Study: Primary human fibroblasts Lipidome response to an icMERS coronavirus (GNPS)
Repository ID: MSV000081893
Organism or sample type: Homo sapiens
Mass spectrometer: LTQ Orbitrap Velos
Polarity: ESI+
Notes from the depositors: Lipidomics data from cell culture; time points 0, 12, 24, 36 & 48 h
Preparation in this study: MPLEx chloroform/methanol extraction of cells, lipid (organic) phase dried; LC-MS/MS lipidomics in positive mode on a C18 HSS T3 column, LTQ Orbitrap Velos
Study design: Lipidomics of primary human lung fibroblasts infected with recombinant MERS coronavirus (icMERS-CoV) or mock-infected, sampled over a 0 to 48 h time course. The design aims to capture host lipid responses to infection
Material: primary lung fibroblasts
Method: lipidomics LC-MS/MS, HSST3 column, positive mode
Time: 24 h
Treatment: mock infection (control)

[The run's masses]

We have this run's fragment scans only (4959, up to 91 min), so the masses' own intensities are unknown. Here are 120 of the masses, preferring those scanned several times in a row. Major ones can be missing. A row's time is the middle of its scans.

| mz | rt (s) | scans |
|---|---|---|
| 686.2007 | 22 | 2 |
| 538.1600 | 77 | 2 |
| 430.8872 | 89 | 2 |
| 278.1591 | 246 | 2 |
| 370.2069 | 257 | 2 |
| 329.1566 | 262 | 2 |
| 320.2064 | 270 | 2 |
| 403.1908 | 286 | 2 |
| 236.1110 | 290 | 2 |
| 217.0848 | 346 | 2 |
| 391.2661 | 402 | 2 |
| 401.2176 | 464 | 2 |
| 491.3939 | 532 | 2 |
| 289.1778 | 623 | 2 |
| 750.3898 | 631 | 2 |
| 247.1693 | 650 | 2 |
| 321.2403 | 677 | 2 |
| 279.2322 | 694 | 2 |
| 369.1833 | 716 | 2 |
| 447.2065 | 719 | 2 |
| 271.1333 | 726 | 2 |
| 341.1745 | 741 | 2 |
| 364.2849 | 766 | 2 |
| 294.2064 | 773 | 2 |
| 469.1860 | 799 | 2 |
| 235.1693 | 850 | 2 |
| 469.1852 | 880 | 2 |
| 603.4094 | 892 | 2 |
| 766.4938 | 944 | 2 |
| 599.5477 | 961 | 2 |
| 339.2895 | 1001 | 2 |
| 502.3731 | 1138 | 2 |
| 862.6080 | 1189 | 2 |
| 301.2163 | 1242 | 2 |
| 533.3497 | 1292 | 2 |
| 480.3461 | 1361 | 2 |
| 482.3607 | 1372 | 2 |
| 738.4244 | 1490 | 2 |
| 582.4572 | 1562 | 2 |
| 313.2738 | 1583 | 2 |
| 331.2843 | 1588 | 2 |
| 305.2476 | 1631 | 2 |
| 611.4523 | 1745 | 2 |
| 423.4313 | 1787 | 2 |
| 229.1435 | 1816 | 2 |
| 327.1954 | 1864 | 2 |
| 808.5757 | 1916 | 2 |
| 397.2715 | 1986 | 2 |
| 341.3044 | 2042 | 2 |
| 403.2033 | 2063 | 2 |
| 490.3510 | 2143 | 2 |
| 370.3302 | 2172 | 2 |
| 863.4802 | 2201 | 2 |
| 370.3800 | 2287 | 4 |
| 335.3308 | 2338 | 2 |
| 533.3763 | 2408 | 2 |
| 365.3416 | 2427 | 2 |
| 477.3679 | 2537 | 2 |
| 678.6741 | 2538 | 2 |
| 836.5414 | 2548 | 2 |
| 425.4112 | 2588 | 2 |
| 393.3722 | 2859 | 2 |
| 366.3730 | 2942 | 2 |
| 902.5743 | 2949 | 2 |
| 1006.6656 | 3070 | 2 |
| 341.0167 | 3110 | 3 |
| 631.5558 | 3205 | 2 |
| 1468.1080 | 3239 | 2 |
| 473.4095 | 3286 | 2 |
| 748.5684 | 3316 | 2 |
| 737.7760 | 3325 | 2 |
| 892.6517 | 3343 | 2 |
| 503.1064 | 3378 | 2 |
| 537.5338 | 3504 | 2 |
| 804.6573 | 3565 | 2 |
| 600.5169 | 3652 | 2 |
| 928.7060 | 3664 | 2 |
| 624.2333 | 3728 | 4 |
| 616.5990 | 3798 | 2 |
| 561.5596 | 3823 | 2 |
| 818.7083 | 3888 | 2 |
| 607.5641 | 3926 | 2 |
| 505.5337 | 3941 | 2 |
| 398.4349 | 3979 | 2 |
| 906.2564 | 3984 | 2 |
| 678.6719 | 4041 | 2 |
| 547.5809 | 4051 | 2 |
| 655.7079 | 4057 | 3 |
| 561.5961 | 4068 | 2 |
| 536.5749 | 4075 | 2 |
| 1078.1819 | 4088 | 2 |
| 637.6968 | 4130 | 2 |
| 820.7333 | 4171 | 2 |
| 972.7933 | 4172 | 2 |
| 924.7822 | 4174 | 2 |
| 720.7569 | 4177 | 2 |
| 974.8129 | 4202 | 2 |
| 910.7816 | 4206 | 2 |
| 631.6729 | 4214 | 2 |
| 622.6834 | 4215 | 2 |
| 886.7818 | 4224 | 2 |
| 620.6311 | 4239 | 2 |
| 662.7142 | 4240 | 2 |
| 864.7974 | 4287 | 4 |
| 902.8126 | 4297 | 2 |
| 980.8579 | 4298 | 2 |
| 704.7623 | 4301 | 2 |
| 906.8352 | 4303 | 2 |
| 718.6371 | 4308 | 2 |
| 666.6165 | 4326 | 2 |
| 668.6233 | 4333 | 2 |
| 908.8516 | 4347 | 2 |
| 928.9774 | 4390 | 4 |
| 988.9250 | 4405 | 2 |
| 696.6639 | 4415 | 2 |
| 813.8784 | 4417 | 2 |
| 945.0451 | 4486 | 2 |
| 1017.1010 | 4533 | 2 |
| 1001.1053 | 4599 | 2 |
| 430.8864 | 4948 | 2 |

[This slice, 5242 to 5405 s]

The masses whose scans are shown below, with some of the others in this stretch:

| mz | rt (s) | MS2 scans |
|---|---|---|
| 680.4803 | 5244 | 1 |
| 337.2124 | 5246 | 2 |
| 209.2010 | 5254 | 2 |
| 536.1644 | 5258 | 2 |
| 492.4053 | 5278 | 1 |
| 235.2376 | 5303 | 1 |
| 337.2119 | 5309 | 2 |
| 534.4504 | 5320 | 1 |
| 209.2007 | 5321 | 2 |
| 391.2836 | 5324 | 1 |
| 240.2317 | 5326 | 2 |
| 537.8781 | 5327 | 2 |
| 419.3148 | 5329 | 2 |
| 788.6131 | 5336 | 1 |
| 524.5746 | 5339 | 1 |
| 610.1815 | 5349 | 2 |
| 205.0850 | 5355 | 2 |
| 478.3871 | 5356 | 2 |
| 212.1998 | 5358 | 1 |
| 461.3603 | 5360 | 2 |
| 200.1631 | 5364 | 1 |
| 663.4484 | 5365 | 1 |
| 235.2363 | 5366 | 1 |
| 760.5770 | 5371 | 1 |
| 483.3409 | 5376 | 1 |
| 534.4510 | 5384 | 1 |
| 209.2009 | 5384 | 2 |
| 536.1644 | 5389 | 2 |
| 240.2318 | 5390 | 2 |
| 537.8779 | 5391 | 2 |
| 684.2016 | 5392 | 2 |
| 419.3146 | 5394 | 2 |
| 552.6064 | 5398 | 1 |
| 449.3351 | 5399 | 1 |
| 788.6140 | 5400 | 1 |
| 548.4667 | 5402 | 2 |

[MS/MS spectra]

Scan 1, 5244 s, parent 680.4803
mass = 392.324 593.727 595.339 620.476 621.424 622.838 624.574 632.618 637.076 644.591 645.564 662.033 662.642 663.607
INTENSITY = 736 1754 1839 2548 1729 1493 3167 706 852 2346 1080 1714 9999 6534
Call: Ion formula C42H67NO4P+; adduct and structure open. Another ion of the same compound would help confirm this.

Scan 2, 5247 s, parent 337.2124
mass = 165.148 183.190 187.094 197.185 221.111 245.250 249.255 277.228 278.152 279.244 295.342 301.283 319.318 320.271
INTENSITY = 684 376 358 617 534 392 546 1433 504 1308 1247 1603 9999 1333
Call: Best ion formula, uncertain: C18H29N2O4+. A better scan would help confirm this. Some main peaks are unassigned, so the spectrum may be mixed.

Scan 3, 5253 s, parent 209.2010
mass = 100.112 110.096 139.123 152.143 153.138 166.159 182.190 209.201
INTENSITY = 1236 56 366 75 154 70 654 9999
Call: Likely formula C13H24N2 ([M+H]+, ion C13H25N2+).
Peak assignments: 100.112 = C6H14N+ loss of C7H11N; 110.096 = C7H12N+ loss of C6H13N; 139.123 = C8H15N2+ loss of C5H10; 152.143 = C10H18N+ loss of C3H7N; 153.138 = C9H17N2+ loss of C4H8; 166.159 = C11H20N+ loss of C2H5N; 182.190 = C12H24N+ loss of HCN; 209.201 = precursor

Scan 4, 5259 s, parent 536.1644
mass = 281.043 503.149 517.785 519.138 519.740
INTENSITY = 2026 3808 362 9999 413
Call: Reads as siloxane background ion. A better scan would help confirm this.

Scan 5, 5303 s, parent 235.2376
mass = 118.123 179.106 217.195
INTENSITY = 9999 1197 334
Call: Ion formula C12H31N2O2+; adduct and structure open.
Peak assignments: 118.123 = C6H16NO+ loss of C6H15NO

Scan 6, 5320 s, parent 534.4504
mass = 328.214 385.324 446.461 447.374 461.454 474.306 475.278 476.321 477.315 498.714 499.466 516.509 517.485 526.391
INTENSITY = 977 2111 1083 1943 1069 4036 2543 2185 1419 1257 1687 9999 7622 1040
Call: Best ion formula, uncertain: C33H60NO4+. A better scan would help confirm this.

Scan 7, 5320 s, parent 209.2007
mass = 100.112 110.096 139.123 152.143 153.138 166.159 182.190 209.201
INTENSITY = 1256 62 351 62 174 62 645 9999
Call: Likely formula C13H24N2 ([M+H]+, ion C13H25N2+).
Peak assignments: 100.112 = C6H14N+ loss of C7H11N; 110.096 = C7H12N+ loss of C6H13N; 139.123 = C8H15N2+ loss of C5H10; 152.143 = C10H18N+ loss of C3H7N; 153.138 = C9H17N2+ loss of C4H8; 166.159 = C11H20N+ loss of C2H5N; 182.190 = C12H24N+ loss of HCN; 209.201 = precursor

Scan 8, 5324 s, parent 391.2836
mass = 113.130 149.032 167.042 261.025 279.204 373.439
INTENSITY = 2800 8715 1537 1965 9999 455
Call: Best ion formula, uncertain: C24H39O4+. A better scan would help confirm this. Some main peaks are unassigned, so the spectrum may be mixed.

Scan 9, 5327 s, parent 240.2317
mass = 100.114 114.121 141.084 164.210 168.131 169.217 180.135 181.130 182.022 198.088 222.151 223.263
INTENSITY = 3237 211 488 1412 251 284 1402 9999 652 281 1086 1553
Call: Best ion formula, uncertain: C15H30NO+. A better scan would help confirm this. Some main peaks are unassigned, so the spectrum may be mixed.

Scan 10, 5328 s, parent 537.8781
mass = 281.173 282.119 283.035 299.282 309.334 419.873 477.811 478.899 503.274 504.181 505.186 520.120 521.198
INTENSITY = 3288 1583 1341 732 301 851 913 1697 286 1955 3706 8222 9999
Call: Reads as inorganic or metal-containing ion. A better scan would help confirm this.

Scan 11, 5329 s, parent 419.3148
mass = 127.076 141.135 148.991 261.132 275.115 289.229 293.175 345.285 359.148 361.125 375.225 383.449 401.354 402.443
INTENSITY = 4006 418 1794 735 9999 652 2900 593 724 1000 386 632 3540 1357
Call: Best ion formula, uncertain: C26H43O4+. A better scan would help confirm this. Some main peaks are unassigned, so the spectrum may be mixed.

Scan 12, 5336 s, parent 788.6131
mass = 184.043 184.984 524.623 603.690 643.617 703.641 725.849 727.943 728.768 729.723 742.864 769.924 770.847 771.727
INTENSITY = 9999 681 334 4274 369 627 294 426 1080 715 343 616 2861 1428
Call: Best ion formula, uncertain: C44H87NO8P+. A better scan would help confirm this.
Peak assignments: 184.984 = C3H6O7P+

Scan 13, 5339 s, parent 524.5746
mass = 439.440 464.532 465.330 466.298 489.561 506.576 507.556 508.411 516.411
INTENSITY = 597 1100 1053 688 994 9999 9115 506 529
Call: Best ion formula, uncertain: C35H74NO+. A better scan would help confirm this.

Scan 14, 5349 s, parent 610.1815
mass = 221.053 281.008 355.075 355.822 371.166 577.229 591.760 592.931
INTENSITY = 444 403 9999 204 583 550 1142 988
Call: Reads as siloxane background ion. A better scan would help confirm this.

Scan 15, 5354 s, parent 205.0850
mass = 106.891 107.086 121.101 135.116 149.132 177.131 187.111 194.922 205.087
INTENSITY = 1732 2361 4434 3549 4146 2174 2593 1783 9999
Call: Best ion formula, uncertain: C12H13O3+. A better scan would help confirm this.

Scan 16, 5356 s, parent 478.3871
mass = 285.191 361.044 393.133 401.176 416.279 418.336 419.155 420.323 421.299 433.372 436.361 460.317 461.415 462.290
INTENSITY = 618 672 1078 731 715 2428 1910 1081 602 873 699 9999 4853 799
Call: Best ion formula, uncertain: C29H52NO4+. Another ion of the same compound would help confirm this.

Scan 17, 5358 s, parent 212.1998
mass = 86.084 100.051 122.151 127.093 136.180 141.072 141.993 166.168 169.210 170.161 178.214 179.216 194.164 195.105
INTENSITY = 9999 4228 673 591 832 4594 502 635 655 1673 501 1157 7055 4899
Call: Best ion formula, uncertain: C13H26NO+. A better scan would help confirm this. Some main peaks are unassigned, so the spectrum may be mixed.

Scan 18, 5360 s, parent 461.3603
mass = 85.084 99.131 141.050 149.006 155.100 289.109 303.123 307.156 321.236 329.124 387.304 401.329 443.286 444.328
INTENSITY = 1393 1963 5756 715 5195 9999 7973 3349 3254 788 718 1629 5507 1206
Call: Best ion formula, uncertain: C29H49O4+. A better scan would help confirm this. Some main peaks are unassigned, so the spectrum may be mixed.

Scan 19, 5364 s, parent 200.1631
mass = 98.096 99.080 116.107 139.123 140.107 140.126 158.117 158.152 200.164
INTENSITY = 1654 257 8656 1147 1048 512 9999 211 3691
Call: Likely formula C11H21NO2 ([M+H]+, ion C11H22NO2+).
Peak assignments: 98.096 = C6H12N+ loss of C5H10O2; 116.107 = C6H14NO+ loss of C5H8O; 140.107 = C8H14NO+ loss of C3H8O; 158.117 = C8H16NO2+ loss of C3H6; 200.164 = precursor

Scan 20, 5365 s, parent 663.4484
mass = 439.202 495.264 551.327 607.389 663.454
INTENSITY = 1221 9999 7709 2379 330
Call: Likely Tris(2,4-di-tert-butylphenyl)phosphate, CC(C)(C)c1ccc(OP(=O)(Oc2ccc(C(C)(C)C)cc2C(C)(C)C)Oc2ccc(C(C)(C)C)cc2C(C)(C)C)c(C(C)(C)C)c1 (C42H63O4P, [M+H]+). A better scan would help confirm this.
Chance of each structure for C42H63O4P [M+H]+: Tris(2,4-di-tert-butylphenyl)phosphate, CC(C)(C)c1ccc(OP(=O)(Oc2ccc(C(C)(C)C)cc2C(C)(C)C)Oc2ccc(C(C)(C)C)cc2C(C)(C)C)c(C(C)(C)C)c1 0.73; tris(3,5-ditert-butylphenyl) phosphate, CC(C)(C)c1cc(OP(=O)(Oc2cc(C(C)(C)C)cc(C(C)(C)C)c2)Oc2cc(C(C)(C)C)cc(C(C)(C)C)c2)cc(C(C)(C)C)c1 0.04; other 0.23
Peak assignments: 439.202 = C26H32O4P+; 495.264 = C30H40O4P+ loss of C12H24; 551.327 = C34H48O4P+ loss of C8H16; 607.389 = C38H56O4P+ loss of C4H8; 663.454 = precursor

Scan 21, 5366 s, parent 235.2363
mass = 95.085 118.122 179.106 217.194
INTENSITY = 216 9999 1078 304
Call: Ion formula C12H31N2O2+; adduct and structure open.
Peak assignments: 118.122 = C6H16NO+ loss of C6H15NO

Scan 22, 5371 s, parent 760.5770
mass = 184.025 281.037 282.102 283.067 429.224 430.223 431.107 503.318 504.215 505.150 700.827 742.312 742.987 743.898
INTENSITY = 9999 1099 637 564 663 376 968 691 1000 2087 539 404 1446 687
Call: Tentatively the lipid PC 34:1 (C42H82NO8P, [M+H]+). A better scan would help confirm this.
Peak assignments: 184.025 = C7H6NO5+

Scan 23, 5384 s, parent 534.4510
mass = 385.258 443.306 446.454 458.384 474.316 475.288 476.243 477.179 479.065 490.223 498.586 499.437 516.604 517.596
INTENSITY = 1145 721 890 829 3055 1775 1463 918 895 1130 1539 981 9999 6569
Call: Best ion formula, uncertain: C33H60NO4+. A better scan would help confirm this.

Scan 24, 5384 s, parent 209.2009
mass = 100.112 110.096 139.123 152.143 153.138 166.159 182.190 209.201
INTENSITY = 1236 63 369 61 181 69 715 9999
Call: Likely formula C13H24N2 ([M+H]+, ion C13H25N2+).
Peak assignments: 100.112 = C6H14N+ loss of C7H11N; 110.096 = C7H12N+ loss of C6H13N; 139.123 = C8H15N2+ loss of C5H10; 152.143 = C10H18N+ loss of C3H7N; 153.138 = C9H17N2+ loss of C4H8; 166.159 = C11H20N+ loss of C2H5N; 182.190 = C12H24N+ loss of HCN; 209.201 = precursor

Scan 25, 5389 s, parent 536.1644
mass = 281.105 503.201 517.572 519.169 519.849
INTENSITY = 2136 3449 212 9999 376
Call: Reads as siloxane background ion. A better scan would help confirm this.

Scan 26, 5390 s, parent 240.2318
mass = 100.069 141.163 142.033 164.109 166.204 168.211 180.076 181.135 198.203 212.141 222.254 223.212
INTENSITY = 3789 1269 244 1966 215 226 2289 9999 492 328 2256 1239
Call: Best ion formula, uncertain: C15H30NO+. A better scan would help confirm this. Some main peaks are unassigned, so the spectrum may be mixed.

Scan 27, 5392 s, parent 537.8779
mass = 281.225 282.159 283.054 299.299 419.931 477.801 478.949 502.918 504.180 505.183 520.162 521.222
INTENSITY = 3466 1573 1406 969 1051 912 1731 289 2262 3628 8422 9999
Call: Reads as inorganic or metal-containing ion. A better scan would help confirm this.

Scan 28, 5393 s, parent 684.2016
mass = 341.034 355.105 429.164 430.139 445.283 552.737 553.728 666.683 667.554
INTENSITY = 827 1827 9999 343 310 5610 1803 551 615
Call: Reads as siloxane background ion. A better scan would help confirm this.

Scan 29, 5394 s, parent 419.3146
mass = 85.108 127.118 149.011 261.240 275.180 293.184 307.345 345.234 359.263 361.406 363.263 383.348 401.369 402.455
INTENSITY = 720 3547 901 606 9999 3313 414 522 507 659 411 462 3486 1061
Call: Best ion formula, uncertain: C26H43O4+. A better scan would help confirm this. Some main peaks are unassigned, so the spectrum may be mixed.

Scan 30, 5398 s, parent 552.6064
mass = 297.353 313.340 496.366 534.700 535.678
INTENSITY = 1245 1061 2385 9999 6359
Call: Best ion formula, uncertain: C37H78NO+.

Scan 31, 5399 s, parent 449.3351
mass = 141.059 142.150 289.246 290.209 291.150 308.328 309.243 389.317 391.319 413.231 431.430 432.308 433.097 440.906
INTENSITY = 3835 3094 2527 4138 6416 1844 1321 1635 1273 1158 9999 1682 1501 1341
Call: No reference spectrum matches. No confident formula. Losses from the precursor: NH3 to 432.308, C2H4O2 to 389.317.

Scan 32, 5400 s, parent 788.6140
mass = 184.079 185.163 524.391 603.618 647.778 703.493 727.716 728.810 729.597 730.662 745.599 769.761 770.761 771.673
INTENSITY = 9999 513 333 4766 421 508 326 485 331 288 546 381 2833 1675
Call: Best ion formula, uncertain: C44H87NO8P+. A better scan would help confirm this.

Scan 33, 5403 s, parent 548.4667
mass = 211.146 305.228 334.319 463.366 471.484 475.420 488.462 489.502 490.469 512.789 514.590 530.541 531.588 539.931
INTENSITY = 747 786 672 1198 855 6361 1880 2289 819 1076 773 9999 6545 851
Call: Best ion formula, uncertain: C34H62NO4+. A better scan would help confirm this.

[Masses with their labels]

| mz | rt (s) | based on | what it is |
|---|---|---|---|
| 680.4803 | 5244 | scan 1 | probably C42H67NO4P+ |
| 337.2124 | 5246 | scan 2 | tentatively C18H29N2O4+ (the spectrum may be mixed) |
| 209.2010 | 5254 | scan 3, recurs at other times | probably C13H24N2 [M+H]+ (perhaps background, or a peak's tail) |
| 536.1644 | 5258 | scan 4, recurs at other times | probably a siloxane background ion (perhaps background, or a peak's tail) |
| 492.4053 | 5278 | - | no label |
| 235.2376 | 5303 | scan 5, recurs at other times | C12H31N2O2+ (perhaps background, or a peak's tail) |
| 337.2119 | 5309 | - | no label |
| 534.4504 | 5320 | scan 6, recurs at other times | tentatively C33H60NO4+ (perhaps background, or a peak's tail) |
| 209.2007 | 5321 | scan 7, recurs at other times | probably C13H24N2 [M+H]+ (perhaps background, or a peak's tail) |
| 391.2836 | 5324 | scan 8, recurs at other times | tentatively C24H39O4+ (the spectrum may be mixed) (perhaps background, or a peak's tail) |
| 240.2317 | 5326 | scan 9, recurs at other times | tentatively C15H30NO+ (the spectrum may be mixed) (perhaps background, or a peak's tail) |
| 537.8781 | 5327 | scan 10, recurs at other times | probably an inorganic or metal-containing ion (perhaps background, or a peak's tail) |
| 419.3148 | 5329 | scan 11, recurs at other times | tentatively C26H43O4+ (the spectrum may be mixed) (perhaps background, or a peak's tail) |
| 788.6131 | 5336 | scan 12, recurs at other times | tentatively C44H87NO8P+ (perhaps background, or a peak's tail) |
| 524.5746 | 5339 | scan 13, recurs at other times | tentatively C35H74NO+ (perhaps background, or a peak's tail) |
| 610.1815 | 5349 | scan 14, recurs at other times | probably a siloxane background ion (perhaps background, or a peak's tail) |
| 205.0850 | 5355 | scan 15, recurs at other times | tentatively C12H13O3+ (perhaps background, or a peak's tail) |
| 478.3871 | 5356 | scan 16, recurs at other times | tentatively C29H52NO4+ (perhaps background, or a peak's tail) |
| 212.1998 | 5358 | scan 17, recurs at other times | tentatively C13H26NO+ (the spectrum may be mixed) (perhaps background, or a peak's tail) |
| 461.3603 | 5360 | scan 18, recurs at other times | tentatively C29H49O4+ (the spectrum may be mixed) (perhaps background, or a peak's tail) |
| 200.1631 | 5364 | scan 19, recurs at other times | probably C11H21NO2 [M+H]+ (perhaps background, or a peak's tail) |
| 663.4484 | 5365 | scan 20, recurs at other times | likely Tris(2,4-di-tert-butylphenyl)phosphate, C42H63O4P [M+H]+, usually a lab contaminant (perhaps background, or a peak's tail) |
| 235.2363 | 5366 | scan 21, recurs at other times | C12H31N2O2+ (perhaps background, or a peak's tail) |
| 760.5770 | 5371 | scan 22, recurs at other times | tentatively PC 34:1, C42H82NO8P [M+H]+ (perhaps background, or a peak's tail) |
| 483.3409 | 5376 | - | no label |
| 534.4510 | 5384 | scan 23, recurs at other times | tentatively C33H60NO4+ (perhaps background, or a peak's tail) |
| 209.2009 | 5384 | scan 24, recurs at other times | probably C13H24N2 [M+H]+ (perhaps background, or a peak's tail) |
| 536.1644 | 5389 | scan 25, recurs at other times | probably a siloxane background ion (perhaps background, or a peak's tail) |
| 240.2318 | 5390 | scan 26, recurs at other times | tentatively C15H30NO+ (the spectrum may be mixed) (perhaps background, or a peak's tail) |
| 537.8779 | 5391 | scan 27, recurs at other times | probably an inorganic or metal-containing ion (perhaps background, or a peak's tail) |
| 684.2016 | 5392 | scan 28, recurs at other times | probably a siloxane background ion (perhaps background, or a peak's tail) |
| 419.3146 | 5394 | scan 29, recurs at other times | tentatively C26H43O4+ (the spectrum may be mixed) (perhaps background, or a peak's tail) |
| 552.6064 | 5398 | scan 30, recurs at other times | tentatively C37H78NO+ (perhaps background, or a peak's tail) |
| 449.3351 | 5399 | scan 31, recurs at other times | no label (perhaps background, or a peak's tail) |
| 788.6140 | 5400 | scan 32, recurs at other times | tentatively C44H87NO8P+ (perhaps background, or a peak's tail) |
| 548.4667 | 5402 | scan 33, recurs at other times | tentatively C34H62NO4+ (perhaps background, or a peak's tail) |